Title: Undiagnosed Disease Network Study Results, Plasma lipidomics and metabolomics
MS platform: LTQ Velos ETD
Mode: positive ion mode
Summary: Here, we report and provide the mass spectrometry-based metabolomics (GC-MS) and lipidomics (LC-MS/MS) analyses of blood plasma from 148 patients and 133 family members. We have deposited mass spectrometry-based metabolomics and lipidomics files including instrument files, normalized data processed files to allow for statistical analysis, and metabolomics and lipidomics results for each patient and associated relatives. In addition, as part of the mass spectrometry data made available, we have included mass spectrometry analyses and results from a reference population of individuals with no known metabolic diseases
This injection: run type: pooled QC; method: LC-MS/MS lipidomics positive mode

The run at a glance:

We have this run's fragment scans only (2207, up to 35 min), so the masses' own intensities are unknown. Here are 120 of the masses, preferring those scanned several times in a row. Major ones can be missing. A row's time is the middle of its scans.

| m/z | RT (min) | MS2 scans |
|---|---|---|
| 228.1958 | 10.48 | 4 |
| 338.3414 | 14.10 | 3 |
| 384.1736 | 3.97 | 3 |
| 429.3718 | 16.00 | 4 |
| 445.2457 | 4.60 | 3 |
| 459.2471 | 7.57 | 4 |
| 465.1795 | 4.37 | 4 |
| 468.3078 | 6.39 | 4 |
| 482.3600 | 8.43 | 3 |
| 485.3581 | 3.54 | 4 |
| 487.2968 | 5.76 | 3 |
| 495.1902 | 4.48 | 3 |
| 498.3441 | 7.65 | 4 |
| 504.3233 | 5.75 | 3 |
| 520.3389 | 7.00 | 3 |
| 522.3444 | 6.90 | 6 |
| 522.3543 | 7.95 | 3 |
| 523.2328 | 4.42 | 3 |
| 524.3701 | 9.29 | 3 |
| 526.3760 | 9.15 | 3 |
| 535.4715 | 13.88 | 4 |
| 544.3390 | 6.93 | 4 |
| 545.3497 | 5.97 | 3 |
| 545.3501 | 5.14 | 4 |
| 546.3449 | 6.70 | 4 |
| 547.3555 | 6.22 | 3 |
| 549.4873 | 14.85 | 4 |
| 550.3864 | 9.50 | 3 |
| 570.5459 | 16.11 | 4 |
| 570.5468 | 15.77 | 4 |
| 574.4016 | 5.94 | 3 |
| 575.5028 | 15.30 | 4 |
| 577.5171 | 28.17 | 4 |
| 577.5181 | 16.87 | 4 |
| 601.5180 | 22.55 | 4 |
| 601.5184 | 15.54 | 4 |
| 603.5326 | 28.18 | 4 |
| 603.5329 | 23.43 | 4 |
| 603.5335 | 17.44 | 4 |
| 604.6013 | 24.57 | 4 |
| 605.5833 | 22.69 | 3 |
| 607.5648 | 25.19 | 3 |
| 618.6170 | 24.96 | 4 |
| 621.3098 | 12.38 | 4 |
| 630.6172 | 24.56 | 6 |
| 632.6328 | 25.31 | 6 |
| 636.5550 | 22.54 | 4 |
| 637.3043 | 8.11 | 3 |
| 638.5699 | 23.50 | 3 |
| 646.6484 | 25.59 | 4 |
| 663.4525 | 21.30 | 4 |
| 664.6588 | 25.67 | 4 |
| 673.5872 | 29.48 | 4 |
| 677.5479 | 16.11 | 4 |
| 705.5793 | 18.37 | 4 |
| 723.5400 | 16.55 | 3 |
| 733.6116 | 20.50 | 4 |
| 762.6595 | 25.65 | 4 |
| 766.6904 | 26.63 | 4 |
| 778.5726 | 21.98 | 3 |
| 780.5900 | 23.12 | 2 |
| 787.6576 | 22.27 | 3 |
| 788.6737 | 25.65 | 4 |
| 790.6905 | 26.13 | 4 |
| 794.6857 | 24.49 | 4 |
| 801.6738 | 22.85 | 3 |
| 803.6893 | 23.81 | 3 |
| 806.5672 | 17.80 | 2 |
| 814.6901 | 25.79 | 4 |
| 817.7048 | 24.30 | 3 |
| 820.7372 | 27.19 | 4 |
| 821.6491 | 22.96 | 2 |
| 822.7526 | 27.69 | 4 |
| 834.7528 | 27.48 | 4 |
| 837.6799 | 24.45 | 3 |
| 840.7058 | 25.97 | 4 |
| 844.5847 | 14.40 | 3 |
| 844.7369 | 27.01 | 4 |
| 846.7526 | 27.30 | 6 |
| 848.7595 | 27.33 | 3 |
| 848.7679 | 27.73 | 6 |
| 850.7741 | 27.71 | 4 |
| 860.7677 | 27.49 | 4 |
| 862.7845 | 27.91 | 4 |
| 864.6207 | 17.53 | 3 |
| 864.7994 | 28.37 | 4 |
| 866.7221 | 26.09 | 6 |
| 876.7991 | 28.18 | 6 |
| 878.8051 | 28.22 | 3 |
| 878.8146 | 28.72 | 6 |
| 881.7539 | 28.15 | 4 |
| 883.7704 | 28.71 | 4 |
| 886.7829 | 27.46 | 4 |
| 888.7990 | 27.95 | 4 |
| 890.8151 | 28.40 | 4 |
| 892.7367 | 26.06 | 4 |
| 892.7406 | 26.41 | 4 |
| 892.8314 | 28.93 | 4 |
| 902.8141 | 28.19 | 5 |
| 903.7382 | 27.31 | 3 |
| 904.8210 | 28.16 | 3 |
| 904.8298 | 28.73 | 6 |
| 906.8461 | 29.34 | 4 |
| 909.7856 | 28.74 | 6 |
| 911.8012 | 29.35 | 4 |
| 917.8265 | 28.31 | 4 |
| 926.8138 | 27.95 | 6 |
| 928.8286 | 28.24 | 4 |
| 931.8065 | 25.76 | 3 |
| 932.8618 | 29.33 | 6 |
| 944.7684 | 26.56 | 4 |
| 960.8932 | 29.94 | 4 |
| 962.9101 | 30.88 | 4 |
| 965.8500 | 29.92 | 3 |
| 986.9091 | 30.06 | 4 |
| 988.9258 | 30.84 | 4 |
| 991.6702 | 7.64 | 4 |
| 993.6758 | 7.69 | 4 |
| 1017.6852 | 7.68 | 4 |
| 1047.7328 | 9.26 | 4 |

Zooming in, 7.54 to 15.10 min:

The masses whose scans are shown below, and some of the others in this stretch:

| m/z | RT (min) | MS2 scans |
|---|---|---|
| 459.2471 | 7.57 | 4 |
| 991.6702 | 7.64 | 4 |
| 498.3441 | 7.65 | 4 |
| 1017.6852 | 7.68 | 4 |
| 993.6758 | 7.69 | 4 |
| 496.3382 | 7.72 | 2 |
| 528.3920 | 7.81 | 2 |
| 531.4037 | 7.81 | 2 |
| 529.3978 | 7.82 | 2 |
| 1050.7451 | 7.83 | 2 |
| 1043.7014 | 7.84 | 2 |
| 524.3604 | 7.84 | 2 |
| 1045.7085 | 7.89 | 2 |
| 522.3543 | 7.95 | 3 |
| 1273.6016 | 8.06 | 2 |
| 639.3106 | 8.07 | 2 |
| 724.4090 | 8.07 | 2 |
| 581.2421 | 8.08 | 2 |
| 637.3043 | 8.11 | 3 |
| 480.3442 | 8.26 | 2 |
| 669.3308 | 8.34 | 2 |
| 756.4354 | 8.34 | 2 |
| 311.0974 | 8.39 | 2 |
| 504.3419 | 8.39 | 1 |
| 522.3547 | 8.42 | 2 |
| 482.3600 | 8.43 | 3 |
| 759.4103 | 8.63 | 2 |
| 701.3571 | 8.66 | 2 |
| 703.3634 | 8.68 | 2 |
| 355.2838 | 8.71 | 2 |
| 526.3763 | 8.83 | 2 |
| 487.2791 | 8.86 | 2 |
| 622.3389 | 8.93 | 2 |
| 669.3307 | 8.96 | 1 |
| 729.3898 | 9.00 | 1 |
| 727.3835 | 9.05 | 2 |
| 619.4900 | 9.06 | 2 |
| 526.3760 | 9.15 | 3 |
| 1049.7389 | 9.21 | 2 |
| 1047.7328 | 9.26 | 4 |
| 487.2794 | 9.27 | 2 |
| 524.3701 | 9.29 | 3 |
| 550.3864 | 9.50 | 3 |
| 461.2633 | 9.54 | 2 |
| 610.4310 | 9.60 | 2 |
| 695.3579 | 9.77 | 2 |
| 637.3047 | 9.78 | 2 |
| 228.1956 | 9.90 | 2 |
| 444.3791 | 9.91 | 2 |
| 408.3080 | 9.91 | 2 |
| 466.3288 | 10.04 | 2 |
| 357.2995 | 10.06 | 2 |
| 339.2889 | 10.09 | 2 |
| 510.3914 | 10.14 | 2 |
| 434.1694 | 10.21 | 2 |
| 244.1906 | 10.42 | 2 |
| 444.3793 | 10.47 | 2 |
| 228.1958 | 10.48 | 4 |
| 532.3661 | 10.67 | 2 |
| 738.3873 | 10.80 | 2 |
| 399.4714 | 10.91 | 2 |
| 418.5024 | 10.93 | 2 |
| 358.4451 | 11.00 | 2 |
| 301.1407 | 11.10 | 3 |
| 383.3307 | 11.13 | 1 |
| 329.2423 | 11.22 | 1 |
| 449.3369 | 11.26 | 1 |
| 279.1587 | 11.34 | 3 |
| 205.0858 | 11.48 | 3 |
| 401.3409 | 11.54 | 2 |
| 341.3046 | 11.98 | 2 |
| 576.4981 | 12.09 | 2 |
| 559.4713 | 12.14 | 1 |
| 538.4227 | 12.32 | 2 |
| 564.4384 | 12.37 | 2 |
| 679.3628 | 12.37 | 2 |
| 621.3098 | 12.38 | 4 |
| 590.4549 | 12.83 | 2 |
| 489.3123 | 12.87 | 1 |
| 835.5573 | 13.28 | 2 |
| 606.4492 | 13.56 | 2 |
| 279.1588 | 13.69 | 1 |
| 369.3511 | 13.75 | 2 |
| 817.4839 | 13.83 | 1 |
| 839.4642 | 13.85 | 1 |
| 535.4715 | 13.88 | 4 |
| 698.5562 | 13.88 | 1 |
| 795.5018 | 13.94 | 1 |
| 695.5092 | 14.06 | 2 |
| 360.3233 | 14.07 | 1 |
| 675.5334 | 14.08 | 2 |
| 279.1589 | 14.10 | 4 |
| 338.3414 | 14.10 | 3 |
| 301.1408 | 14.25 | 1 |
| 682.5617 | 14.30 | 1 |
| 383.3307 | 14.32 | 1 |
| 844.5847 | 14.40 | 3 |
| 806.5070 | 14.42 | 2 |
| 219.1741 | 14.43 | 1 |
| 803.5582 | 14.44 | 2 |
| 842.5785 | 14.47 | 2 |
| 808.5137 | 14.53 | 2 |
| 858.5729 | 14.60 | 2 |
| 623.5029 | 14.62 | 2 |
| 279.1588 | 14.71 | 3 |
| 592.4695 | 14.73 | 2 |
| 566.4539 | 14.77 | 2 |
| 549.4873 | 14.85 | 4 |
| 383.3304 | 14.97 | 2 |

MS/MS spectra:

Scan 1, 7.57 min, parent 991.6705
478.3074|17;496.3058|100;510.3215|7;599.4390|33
Ion formula C48H101N2O14P2+; adduct and structure open. This scan alone may not settle the call. (p = 0.96).
Peak formulas, by exact mass:
  478.3074: C27H45NO4P+
  496.3058: C30H42NO5+
  510.3215: C31H44NO5+
  599.4390: C29H64N2O8P+

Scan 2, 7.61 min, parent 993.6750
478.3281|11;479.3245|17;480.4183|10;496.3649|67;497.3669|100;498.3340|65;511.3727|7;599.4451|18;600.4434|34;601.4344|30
Best ion formula, uncertain: C48H101N2O14P2+. The selected precursor is its M+2 isotope peak. (p = 0.58)

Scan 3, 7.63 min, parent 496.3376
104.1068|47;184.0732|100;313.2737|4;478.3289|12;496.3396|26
[M+H]+ of LPC 16:0, C24H50NO7P (rule-based lipid annotation). The spectrum gives chain length, not branching or attachment site.
Peak formulas, by exact mass:
  104.1068: C5H14NO+
  184.0732: C5H15NO4P+
  313.2737: C19H37O3+
  478.3289: C24H49NO6P+ (H2O lost)
  496.3396: C24H51NO7P+ (precursor)

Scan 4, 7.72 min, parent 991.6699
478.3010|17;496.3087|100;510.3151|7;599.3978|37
Appears at about the same time as scan 3, and the two masses fit one molecule, C24H50NO7P, as [M+H]+ there and [2M+H]+ here. So this ion is probably C48H101N2O14P2+.
Peak formulas, by exact mass:
  496.3087: C27H48NO3P2+

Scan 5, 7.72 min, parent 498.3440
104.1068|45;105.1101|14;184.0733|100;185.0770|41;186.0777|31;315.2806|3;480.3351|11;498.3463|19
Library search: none. No confident formula. Losses from the precursor: H2O to 480.3351. Small ions: 104.1068 C5H14NO+.

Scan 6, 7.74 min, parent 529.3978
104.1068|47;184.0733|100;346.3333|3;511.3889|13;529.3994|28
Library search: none. Formula candidates: C32H53N2O4+, score 0.67. If right, neutral C32H52N2O4, [M+H]+. If C32H53N2O4+: assigned ions: 511.3889 C32H51N2O3+, 104.1068 C5H14NO+. Losses from the precursor: H2O to 511.3889.

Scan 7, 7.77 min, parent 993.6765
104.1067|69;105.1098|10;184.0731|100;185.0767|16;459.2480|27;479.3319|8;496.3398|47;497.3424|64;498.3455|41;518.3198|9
Ion formula C48H101N2O14P2+; adduct and structure open. The selected precursor is its M+2 isotope peak. (p = 0.92)

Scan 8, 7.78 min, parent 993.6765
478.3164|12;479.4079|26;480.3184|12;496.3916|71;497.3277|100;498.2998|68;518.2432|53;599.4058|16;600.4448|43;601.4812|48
Best ion formula, uncertain: C48H101N2O14P2+. The selected precursor is its M+2 isotope peak. (p = 0.83)

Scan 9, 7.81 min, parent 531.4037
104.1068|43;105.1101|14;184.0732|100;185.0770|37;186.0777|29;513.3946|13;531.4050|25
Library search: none. No confident formula. Losses from the precursor: H2O to 513.3946. Small ions: 104.1068 C5H14NO+.

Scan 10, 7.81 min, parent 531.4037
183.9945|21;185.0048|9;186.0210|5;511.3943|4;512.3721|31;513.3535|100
Best ion formula, uncertain: C33H55O5+. This scan alone may not settle the call. Some main peaks are unassigned, so the spectrum may be mixed.

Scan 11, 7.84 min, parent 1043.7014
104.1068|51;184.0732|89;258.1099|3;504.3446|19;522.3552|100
Ion formula C52H105N2O14P2+; adduct and structure open. (p = 0.99). Class: Glycerophospholipids.
Peak formulas, by exact mass:
  104.1068: C5H14NO+
  184.0732: C5H15NO4P+
  504.3446: C26H51NO6P+

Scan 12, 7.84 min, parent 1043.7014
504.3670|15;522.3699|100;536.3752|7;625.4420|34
Ion formula C52H105N2O14P2+; adduct and structure open. This scan alone may not settle the call. Some main peaks are unassigned, so the spectrum may be mixed.

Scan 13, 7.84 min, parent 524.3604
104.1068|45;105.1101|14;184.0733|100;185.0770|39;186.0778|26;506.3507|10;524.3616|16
Ion formula C26H53NO7P+; adduct and structure open. (p = 0.92) Class: Glycerophospholipids. The selected precursor is its M+2 isotope peak.

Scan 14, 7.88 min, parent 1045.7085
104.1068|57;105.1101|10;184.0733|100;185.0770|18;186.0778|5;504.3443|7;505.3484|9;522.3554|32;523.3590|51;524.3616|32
Ion formula C52H105N2O14P2+; adduct and structure open. The selected precursor is its M+2 isotope peak. (p = 0.94)

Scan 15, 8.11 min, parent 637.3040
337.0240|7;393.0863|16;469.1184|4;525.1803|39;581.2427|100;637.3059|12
Best ion formula, uncertain: C33H51O8P2+. Another ion of the same compound would help confirm this. (p = 0.74).
Peak formulas, by exact mass:
  337.0240: C11H15O8P2+
  393.0863: C15H23O8P2+
  469.1184: C21H27O8P2+
  525.1803: C25H35O8P2+
  581.2427: C29H43O8P2+ (C4H8 lost)
  637.3059: C33H51O8P2+ (precursor)

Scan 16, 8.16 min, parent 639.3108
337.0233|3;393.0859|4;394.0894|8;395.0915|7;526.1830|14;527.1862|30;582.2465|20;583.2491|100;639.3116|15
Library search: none. Formula candidates: C31H47N2O12+, score 0.10. Losses from the precursor: C4H8 to 583.2491.

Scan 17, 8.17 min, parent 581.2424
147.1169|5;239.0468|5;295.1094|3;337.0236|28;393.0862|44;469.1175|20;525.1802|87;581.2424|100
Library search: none. No confident formula. Losses from the precursor: C4H8 to 525.1802. Small ions: 147.1169 C11H15+.

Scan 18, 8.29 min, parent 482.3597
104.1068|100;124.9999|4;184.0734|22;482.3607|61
Likely the lipid LPC O-16:0 (C24H52NO6P, [M+H]+). (p = 0.84).
Peak formulas, by exact mass:
  104.1068: C5H14NO+
  124.9999: C2H6O4P+
  184.0734: C5H15NO4P+
  482.3607: C24H53NO6P+ (precursor)

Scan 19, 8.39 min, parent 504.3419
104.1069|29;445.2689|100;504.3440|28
Comes out with scan 18, and together they fit one molecule, C24H52NO6P, as [M+H]+ there and [M+Na]+ here. A weak lead: LPC O-16:0, C24H52NO6P, [M+Na]+. (p = 0.63).
Peak formulas, by exact mass:
  104.1069: C5H14NO+
  445.2689: C21H43NaO6P+ (C3H9N lost)
  504.3440: C24H52NNaO6P+ (precursor)

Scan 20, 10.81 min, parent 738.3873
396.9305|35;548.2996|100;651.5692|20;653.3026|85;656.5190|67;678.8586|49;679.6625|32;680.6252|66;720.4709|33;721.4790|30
Best ion formula, uncertain: C42H57KN3O6+. Another ion of the same compound would help confirm this.

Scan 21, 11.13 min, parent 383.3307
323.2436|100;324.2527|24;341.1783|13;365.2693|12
Best ion formula, uncertain: C27H43O+. This scan alone may not settle the call. Some main peaks are unassigned, so the spectrum may be mixed.

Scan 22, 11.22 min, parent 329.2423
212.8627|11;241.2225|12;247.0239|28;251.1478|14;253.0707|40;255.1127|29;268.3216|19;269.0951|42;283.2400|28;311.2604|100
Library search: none. No confident formula.

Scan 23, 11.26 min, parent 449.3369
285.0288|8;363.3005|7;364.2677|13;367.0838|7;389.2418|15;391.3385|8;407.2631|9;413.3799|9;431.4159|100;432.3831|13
Best ion formula, uncertain: C26H45N2O4+. This scan alone may not settle the call. Some main peaks are unassigned, so the spectrum may be mixed.

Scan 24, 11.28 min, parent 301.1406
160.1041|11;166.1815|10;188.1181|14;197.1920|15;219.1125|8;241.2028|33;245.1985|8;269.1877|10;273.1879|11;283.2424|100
Best ion formula, uncertain: C16H22NaO4+. This scan alone may not settle the call. Some main peaks are unassigned, so the spectrum may be mixed.

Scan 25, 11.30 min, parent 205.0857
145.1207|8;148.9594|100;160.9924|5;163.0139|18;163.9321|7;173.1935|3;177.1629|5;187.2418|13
Best ion formula, uncertain: C12H13O3+. This scan alone may not settle the call. Some main peaks are unassigned, so the spectrum may be mixed.

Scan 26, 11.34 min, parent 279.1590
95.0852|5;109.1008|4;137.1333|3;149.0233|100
Tentatively Dibutyl phthalate, CCCCOC(=O)c1ccccc1C(=O)OCCCC or a related isomer (C16H22O4, [M+H]+). (p = 0.51). Class: Benzene and substituted derivatives.
Peak formulas, by exact mass:
  95.0852: C7H11+
  109.1008: C8H13+
  149.0233: C8H5O3+

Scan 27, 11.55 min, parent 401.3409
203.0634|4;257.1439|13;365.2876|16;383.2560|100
Ion formula C27H45O2+; adduct and structure open. This scan alone may not settle the call. Some main peaks are unassigned, so the spectrum may be mixed.

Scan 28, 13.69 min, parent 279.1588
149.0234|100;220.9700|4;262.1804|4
C16H23O4+; most likely C16H22O4 as [M+H]+. No structure assigned. (p = 0.79). Class: Benzene and substituted derivatives. This scan alone may not settle the call.
Chance of each structure for C16H22O4 [M+H]+:
  Diisobutyl phthalate, CC(C)COC(=O)c1ccccc1C(=O)OCC(C)C 27%
  Dibutyl phthalate, CCCCOC(=O)c1ccccc1C(=O)OCCCC 5%
  Octyl hydrogen phthalate, CCCCCCCCOC(=O)c1ccccc1C(=O)O 5%
  not listed 63%
Peak formulas, by exact mass:
  149.0234: C8H5O3+

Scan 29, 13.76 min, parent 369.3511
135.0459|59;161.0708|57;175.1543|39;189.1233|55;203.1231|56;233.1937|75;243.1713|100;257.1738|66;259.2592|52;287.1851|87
Ion formula C27H45+; adduct and structure open. This scan alone may not settle the call. Some main peaks are unassigned, so the spectrum may be mixed.

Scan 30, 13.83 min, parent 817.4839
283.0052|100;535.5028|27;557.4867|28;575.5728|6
Best ion formula, uncertain: C40H75NaO13P+. This scan alone may not settle the call. (p = 0.69)

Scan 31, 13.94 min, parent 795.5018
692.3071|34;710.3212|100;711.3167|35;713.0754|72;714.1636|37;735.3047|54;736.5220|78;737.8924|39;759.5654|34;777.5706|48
Best ion formula, uncertain: C40H76O13P+. Another ion of the same compound would help confirm this. Some main peaks are unassigned, so the spectrum may be mixed.

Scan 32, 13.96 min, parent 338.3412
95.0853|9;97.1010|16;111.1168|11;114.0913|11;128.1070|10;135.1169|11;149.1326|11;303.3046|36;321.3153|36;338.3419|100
C22H43NO, seen as [M+H]+: FA 22:1 amide. Belongs to fatty acid amide.
Peak formulas, by exact mass:
  97.1010: C7H13+
  111.1168: C8H15+
  114.0913: C6H12NO+
  128.1070: C7H14NO+
  135.1169: C10H15+
  149.1326: C11H17+
  303.3046: C22H39+ (H2O + NH3 lost)
  321.3153: C22H41O+ (NH3 lost)
  338.3419: C22H44NO+ (precursor)

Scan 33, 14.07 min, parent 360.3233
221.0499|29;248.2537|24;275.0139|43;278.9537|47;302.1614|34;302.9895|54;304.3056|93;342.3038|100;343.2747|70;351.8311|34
Comes out with scan 32, and together they fit one molecule, C22H43NO, as [M+H]+ there and [M+Na]+ here. That would make the ion C22H43NNaO+.

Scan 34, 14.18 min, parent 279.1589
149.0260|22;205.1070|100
Ion formula C16H23O4+; adduct and structure open. This scan alone may not settle the call. Some main peaks are unassigned, so the spectrum may be mixed.

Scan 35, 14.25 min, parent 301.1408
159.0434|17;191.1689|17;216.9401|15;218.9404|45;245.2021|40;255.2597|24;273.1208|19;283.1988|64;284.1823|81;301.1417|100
Ion formula C16H22NaO4+; adduct and structure open. Another ion of the same compound would help confirm this.

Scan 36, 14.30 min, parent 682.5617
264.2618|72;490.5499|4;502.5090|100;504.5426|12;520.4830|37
Likely inorganic or metal-containing ion. (p = 0.80)

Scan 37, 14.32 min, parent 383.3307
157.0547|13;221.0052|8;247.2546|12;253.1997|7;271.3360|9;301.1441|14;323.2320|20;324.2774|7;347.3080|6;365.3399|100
Best ion formula, uncertain: C27H43O+. This scan alone may not settle the call.

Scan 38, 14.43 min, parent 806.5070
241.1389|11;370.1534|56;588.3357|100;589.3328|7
Best ion formula, uncertain: C48H69N3NaO6+. This scan alone may not settle the call.

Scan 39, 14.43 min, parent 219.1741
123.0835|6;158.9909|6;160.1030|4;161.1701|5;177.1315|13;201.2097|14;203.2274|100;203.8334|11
Best ion formula, uncertain: C15H23O+. This scan alone may not settle the call. Some main peaks are unassigned, so the spectrum may be mixed.

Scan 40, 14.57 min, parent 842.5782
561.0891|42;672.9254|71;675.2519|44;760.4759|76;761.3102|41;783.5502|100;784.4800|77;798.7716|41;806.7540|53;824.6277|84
Best ion formula, uncertain: C50H76N5O6+. Another ion of the same compound would help confirm this.

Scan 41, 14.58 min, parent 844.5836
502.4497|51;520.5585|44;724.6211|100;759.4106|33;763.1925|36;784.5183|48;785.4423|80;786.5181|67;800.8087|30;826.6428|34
Best ion formula, uncertain: C49H83NO8P+. This scan alone may not settle the call.

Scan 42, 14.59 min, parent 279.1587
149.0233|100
C16H23O4+; most likely C16H22O4 as [M+H]+. No structure assigned. (p = 0.90). Class: Benzene and substituted derivatives.
Peak formulas, by exact mass:
  149.0233: C8H5O3+

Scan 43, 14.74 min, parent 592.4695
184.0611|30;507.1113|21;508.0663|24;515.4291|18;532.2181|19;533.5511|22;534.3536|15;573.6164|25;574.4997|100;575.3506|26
Ion formula C32H67NO6P+; adduct and structure open. This scan alone may not settle the call.

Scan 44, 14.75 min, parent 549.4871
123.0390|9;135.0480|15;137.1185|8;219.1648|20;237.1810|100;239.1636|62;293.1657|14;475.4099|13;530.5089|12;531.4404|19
Ion formula C35H65O4+; adduct and structure open. This scan alone may not settle the call.

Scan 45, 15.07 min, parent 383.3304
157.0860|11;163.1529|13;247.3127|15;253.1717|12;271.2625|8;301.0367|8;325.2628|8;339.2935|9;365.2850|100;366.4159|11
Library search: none. No confident formula. Small ions: 157.0860 C8H13O3+.

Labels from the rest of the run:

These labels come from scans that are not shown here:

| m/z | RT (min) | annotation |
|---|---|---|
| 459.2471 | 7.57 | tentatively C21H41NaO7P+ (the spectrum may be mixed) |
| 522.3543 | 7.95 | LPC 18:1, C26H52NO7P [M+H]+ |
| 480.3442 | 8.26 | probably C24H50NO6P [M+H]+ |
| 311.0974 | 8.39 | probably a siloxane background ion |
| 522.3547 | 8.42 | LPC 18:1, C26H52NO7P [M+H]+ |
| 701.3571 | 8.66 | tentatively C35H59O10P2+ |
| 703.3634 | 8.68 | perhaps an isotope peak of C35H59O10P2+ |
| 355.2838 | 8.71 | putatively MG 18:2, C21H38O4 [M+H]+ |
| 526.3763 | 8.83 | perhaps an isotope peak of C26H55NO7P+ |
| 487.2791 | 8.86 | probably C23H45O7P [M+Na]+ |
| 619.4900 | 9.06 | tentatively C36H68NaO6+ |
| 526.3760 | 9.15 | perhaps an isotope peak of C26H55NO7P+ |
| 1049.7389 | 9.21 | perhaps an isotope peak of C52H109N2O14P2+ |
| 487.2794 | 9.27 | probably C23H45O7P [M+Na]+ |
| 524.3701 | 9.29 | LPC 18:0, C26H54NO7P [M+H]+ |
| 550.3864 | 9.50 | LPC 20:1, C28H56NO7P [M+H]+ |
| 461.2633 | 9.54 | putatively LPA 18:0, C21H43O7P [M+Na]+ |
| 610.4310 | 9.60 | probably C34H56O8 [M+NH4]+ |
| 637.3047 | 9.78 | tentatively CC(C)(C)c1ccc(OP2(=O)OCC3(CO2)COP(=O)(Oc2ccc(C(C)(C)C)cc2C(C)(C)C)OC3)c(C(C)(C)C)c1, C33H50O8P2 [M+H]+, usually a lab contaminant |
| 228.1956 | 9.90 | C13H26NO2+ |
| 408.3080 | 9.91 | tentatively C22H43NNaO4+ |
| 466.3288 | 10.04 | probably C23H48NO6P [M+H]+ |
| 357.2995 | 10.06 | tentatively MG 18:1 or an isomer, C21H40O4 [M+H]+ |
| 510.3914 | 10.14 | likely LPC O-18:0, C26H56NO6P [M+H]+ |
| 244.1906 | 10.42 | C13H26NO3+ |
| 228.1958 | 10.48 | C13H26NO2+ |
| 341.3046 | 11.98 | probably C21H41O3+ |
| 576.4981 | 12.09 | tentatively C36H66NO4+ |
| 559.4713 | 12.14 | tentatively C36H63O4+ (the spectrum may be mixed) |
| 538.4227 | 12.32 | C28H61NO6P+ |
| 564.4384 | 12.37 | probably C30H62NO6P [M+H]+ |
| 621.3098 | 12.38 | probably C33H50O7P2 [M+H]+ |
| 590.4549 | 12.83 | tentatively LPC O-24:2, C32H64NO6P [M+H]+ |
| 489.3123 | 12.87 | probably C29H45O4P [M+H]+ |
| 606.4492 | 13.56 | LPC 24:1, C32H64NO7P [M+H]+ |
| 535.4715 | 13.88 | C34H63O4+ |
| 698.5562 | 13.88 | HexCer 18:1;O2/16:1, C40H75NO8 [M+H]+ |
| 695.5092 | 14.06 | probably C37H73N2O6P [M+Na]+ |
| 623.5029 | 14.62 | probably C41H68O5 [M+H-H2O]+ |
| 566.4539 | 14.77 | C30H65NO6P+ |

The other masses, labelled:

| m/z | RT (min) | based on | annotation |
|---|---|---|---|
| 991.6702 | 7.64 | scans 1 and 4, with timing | probably [2M+H]+ of the molecule that gives 496.3382 (LPC 16:0) |
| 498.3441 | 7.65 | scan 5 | unknown |
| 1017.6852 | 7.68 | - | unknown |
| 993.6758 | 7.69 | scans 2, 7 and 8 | perhaps an isotope peak of C48H101N2O14P2+ |
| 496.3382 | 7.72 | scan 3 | LPC 16:0, C24H50NO7P [M+H]+ |
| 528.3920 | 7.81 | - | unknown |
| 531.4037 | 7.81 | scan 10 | tentatively C33H55O5+ (the spectrum may be mixed) |
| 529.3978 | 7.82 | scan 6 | unknown |
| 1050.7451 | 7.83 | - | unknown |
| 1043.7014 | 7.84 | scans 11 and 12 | C52H105N2O14P2+ |
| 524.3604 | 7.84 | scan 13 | perhaps an isotope peak of C26H53NO7P+ |
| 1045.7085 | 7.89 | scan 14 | perhaps an isotope peak of C52H105N2O14P2+ |
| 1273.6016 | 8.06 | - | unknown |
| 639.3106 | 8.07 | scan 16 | unknown |
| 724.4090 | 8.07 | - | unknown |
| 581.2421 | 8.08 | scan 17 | unknown |
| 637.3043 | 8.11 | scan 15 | tentatively C33H51O8P2+ |
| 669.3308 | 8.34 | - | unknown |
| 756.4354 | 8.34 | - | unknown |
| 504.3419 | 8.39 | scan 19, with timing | probably [M+Na]+ of the molecule that gives 482.3600 (likely LPC O-16:0) |
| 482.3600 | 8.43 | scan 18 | likely LPC O-16:0, C24H52NO6P [M+H]+ |
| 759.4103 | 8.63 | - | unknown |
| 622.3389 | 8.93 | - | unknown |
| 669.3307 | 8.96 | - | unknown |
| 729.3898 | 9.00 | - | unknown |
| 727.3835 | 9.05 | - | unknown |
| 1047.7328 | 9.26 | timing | probably [2M+H]+ of the molecule that gives 524.3701 (LPC 18:0) |
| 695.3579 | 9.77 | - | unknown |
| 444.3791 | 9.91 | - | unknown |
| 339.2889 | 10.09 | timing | probably [M+H-H2O]+ of the molecule that gives 357.2995 (tentatively MG 18:1 or an isomer) |
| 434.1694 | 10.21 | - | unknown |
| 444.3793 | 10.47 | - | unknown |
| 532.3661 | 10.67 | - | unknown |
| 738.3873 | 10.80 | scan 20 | tentatively C42H57KN3O6+ |
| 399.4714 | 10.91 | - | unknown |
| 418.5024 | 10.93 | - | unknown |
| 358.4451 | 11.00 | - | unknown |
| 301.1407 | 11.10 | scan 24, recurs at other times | tentatively C16H22NaO4+ (the spectrum may be mixed) (perhaps background, or a peak's tail) |
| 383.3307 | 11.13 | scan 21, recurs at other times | tentatively C27H43O+ (the spectrum may be mixed) (perhaps background, or a peak's tail) |
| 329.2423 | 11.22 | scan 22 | unknown |
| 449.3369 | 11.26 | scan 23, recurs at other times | tentatively C26H45N2O4+ (the spectrum may be mixed) (perhaps background, or a peak's tail) |
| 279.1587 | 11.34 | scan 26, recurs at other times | tentatively Dibutyl phthalate or an isomer, C16H22O4 [M+H]+, usually a lab contaminant (perhaps background, or a peak's tail) |
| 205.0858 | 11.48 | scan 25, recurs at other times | tentatively C12H13O3+ (the spectrum may be mixed) (perhaps background, or a peak's tail) |
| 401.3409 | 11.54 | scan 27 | probably C27H45O2+ (the spectrum may be mixed) |
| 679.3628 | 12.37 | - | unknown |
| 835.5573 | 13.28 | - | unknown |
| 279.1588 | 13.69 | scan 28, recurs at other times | probably C16H22O4 [M+H]+ (perhaps background, or a peak's tail) |
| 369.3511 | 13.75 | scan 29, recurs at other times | probably C27H45+ (the spectrum may be mixed) (perhaps background, or a peak's tail) |
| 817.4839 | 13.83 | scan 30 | tentatively C40H75NaO13P+ |
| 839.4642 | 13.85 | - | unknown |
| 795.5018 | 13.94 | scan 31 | tentatively C40H76O13P+ (the spectrum may be mixed) |
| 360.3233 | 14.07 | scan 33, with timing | probably [M+Na]+ of the molecule that gives 338.3414 (putatively FA 22:1 amide), usually a lab contaminant |
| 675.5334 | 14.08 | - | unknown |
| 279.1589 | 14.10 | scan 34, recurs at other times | probably C16H23O4+ (the spectrum may be mixed) (perhaps background, or a peak's tail) |
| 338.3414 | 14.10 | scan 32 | putatively FA 22:1 amide, C22H43NO [M+H]+, usually a lab contaminant |
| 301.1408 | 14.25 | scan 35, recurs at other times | probably C16H22NaO4+ (perhaps background, or a peak's tail) |
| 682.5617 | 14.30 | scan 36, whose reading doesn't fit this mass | unknown |
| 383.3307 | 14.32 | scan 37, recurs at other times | tentatively C27H43O+ (perhaps background, or a peak's tail) |
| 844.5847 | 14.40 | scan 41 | tentatively C49H83NO8P+ |
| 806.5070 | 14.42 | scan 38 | tentatively C48H69N3NaO6+ |
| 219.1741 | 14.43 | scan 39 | tentatively C15H23O+ (the spectrum may be mixed) |
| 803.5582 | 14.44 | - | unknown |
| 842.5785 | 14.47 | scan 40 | tentatively C50H76N5O6+ |
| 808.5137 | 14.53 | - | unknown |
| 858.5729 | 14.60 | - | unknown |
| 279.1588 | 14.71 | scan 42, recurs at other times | probably C16H22O4 [M+H]+ (perhaps background, or a peak's tail) |
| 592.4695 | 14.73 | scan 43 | probably C32H67NO6P+ |
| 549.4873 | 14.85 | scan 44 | probably C35H65O4+ |
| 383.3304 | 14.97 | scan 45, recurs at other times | unknown (perhaps background, or a peak's tail) |

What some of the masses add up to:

- At 7.72 min, 2 masses probably come from one molecule, LPC 16:0 (C24H50NO7P): 496.3382 [M+H]+ and 991.6702 [2M+H]+.
- At 8.43 min, 2 masses probably come from one molecule, likely LPC O-16:0 (C24H52NO6P): 482.3600 [M+H]+ and 504.3419 [M+Na]+.
- At 9.29 min, 2 masses probably come from one molecule, LPC 18:0 (C26H54NO7P): 524.3701 [M+H]+ and 1047.7328 [2M+H]+.
- At 10.06 min, 2 masses probably come from one molecule, tentatively MG 18:1 or an isomer (C21H40O4): 357.2995 [M+H]+ and 339.2889 [M+H-H2O]+.
- At 14.10 min, 2 masses probably come from one molecule, putatively FA 22:1 amide (C22H43NO), usually a lab contaminant: 338.3414 [M+H]+ and 360.3233 [M+Na]+.